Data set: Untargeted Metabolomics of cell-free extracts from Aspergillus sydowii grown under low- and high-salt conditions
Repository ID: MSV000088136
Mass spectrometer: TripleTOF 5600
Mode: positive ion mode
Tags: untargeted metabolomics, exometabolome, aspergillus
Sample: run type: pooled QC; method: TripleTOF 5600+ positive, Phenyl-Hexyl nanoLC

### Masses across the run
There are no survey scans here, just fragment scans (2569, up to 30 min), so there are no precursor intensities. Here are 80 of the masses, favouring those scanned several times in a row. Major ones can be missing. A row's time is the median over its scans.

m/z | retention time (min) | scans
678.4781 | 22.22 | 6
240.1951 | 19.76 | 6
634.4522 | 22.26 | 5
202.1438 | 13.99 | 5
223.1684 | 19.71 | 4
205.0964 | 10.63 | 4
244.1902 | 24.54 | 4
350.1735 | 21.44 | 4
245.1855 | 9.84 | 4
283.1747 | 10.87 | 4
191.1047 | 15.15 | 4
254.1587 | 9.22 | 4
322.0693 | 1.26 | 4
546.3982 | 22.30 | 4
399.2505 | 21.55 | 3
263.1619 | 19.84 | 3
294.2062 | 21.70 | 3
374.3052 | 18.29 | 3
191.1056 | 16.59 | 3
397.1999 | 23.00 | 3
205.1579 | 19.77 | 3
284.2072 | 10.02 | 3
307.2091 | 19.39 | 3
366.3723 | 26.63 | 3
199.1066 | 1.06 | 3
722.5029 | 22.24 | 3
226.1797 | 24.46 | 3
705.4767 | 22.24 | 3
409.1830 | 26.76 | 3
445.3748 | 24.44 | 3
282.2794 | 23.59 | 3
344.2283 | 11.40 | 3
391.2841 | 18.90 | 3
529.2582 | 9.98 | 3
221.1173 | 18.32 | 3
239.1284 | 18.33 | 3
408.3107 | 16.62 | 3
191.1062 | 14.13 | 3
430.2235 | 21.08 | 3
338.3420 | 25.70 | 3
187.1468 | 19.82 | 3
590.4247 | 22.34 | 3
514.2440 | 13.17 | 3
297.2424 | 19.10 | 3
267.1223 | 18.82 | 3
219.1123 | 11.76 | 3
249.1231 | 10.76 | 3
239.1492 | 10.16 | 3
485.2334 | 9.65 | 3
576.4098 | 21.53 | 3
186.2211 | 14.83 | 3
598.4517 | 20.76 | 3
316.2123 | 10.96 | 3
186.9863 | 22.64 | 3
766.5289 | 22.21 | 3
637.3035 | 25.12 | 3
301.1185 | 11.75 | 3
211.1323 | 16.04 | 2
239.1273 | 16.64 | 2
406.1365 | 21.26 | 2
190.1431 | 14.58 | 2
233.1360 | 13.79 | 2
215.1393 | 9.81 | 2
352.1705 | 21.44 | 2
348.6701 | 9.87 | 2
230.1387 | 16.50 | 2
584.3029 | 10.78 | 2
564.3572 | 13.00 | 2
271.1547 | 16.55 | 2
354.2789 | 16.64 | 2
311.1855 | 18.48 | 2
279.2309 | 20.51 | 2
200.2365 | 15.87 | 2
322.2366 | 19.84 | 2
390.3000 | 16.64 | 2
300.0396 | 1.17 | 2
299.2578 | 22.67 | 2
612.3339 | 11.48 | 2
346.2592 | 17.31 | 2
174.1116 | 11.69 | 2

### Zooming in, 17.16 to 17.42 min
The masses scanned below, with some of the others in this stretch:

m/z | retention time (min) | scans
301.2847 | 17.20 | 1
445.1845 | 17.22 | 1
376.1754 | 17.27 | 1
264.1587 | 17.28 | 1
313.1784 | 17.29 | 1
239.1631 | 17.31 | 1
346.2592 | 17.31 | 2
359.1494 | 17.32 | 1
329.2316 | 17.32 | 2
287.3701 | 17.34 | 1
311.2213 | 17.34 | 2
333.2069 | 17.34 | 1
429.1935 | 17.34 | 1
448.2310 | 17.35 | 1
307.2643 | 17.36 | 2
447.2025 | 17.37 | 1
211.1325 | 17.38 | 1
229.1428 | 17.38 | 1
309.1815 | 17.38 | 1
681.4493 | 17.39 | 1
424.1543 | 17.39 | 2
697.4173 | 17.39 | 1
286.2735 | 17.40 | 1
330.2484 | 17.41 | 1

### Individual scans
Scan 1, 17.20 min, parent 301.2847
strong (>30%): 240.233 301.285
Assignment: Likely formula C17H36N2O2 ([M+H]+, ion C17H37N2O2+).

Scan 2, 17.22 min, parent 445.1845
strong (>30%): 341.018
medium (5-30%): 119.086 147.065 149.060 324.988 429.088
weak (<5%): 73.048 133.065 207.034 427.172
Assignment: Reads as siloxane background ion.

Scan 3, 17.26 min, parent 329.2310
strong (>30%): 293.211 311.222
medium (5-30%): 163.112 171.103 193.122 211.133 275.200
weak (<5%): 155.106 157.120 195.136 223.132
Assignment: Peaks explained: 311.222 C18H31O4+, 293.211 C18H29O3+. Likely formula C18H32O5 ([M+H]+, ion C18H33O5+).

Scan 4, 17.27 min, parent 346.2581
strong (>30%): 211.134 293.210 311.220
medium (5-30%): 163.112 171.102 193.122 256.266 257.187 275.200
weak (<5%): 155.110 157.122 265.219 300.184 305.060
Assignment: Comes out with scan 3, and together they fit one molecule, C18H32O5, as [M+H]+ there and [M+NH4]+ here. The ion is then C18H36NO5+.

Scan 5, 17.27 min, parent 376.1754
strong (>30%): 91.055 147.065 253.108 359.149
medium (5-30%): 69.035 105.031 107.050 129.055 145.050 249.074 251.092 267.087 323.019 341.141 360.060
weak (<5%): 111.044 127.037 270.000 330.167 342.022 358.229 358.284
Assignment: Assigned product ions: 359.149 C20H23O6+, 253.108 C13H17O5+, 147.065 C6H11O4+, 91.055 C7H7+. Likely formula C20H22O6 ([M+NH4]+, ion C20H26NO6+).
Ranked candidates for C20H22O6 [M+NH4]+:
  16% OCC(O)C1OC(c2ccccc2)OC2COC(c3ccccc3)OC21
  6% OCC1OC(c2ccccc2)OC2COC(c3ccccc3)OC2C1O
  5% OCC1OC(c2ccccc2)OCC2OC(c3ccccc3)OC2C1O
  5% OC1COC(c2ccccc2)OCC2OC(c3ccccc3)OC2C1O
  4% OCC1OC(c2ccccc2)OC2C(CO)OC(c3ccccc3)OC12
  64% something else

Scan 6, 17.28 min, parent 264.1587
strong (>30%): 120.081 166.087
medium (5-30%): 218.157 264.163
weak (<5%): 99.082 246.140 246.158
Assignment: Fragment formulas: 218.157 C14H20NO+, 166.087 C9H12NO2+, 120.081 C8H10N+, 99.082 C6H11O+. Level 2: Phe-C6:0 | C15H21NO3 | [M+H]+ | CCCCCC(=O)NC(Cc1ccccc1)C(=O)O

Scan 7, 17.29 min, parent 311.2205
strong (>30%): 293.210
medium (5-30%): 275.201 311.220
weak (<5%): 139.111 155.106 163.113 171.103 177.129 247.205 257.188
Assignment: The ion is C18H31O4+.

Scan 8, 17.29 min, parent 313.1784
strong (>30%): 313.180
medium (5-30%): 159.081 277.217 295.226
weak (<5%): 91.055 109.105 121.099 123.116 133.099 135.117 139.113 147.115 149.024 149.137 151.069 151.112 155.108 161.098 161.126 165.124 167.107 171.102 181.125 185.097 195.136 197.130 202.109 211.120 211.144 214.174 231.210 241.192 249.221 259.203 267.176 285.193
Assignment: Tentative composition C18H26NaO3+. Another ion of the same compound would help confirm this.

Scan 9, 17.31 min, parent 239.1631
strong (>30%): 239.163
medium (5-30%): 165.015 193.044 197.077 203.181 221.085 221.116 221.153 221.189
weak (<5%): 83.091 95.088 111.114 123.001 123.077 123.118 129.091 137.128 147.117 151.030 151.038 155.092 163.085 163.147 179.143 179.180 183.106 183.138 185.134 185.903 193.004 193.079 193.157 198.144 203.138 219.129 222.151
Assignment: Precursor loses H2O to 221.153, CH2O2 to 193.157, 3 H2O to 185.134. Low-mass fragments fit 123.118 C9H15+.

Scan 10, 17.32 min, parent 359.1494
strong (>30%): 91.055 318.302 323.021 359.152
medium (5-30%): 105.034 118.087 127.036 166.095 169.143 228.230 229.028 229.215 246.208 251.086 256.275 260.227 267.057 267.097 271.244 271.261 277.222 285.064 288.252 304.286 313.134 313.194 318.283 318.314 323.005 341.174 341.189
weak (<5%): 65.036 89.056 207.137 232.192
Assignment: Appears at about the same time as scan 5, and the two masses fit one molecule, C20H22O6, as [M+NH4]+ there and [M+H]+ here. So this ion is probably C20H23O6+.

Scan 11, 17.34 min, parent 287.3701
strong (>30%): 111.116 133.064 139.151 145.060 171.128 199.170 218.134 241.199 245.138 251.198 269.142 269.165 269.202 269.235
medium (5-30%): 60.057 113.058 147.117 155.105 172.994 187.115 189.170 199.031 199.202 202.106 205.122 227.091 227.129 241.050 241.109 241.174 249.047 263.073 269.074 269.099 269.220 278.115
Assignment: Not annotated.

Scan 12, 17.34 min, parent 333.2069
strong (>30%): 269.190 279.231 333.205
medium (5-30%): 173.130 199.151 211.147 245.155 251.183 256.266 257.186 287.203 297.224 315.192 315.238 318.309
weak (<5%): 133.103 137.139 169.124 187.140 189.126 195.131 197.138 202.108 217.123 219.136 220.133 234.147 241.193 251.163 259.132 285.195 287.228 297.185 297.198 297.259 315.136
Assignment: The ion is C20H29O4+. A better scan would help confirm this.

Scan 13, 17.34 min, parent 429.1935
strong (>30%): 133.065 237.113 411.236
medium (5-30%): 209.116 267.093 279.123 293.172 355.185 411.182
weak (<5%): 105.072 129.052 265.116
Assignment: Tentative composition C24H29O7+. A better scan would help confirm this.

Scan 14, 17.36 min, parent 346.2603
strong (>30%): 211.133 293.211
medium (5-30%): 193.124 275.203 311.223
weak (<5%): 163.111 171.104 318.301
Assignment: Elutes with scan 3, and the two masses fit one molecule, C18H32O5, as [M+H]+ there and [M+NH4]+ here. The ion is then C18H36NO5+.

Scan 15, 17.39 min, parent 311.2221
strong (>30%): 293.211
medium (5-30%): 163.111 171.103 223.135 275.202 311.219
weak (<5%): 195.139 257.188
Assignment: Assigned ions: 293.211 C18H29O3+, 275.202 C18H27O2+, 223.135 C13H19O3+, 171.103 C9H15O3+, 163.111 C11H15O+. The ion is C18H31O4+.

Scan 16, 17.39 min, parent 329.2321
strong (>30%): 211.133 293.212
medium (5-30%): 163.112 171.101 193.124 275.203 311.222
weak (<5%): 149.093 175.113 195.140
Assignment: Assigned product ions: 311.222 C18H31O4+, 293.212 C18H29O3+, 275.203 C18H27O2+, 211.133 C12H19O3+, 171.101 C9H15O3+, 163.112 C11H15O+. Likely formula C18H32O5 ([M+H]+, ion C18H33O5+).

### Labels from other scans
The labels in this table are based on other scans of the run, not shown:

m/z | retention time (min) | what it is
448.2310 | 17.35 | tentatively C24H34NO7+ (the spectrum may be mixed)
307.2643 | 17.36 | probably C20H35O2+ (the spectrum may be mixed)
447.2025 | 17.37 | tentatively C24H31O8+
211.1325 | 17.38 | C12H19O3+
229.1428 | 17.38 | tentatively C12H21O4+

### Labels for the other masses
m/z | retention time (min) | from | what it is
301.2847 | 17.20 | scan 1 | probably C17H36N2O2 [M+H]+
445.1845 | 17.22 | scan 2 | probably a siloxane background ion
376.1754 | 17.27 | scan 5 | probably C20H22O6 [M+NH4]+
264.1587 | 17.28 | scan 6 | putatively Phe-C6:0, C15H21NO3 [M+H]+
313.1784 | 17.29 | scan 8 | tentatively C18H26NaO3+
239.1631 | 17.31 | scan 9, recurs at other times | unassigned (perhaps background, or a peak's tail)
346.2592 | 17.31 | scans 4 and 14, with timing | probably [M+NH4]+ of the molecule that gives 329.2316 (C18H32O5)
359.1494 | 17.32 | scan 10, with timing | probably [M+H]+ of the molecule that gives 376.1754 (C20H22O6)
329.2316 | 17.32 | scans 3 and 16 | probably C18H32O5 [M+H]+
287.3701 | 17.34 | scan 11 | unassigned
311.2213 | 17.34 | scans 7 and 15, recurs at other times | C18H31O4+ (perhaps background, or a peak's tail)
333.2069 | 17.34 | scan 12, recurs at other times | probably C20H29O4+ (perhaps background, or a peak's tail)
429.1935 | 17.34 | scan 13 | tentatively C24H29O7+
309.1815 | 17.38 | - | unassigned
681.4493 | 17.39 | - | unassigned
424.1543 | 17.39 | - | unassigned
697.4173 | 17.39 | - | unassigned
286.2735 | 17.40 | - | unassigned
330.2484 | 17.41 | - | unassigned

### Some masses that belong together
- At 17.27 min, 2 masses probably come from one molecule, C20H22O6: 376.1754 [M+NH4]+ and 359.1494 [M+H]+.
- At 17.32 min, 2 masses probably come from one molecule, C18H32O5: 329.2316 [M+H]+ and 346.2592 [M+NH4]+.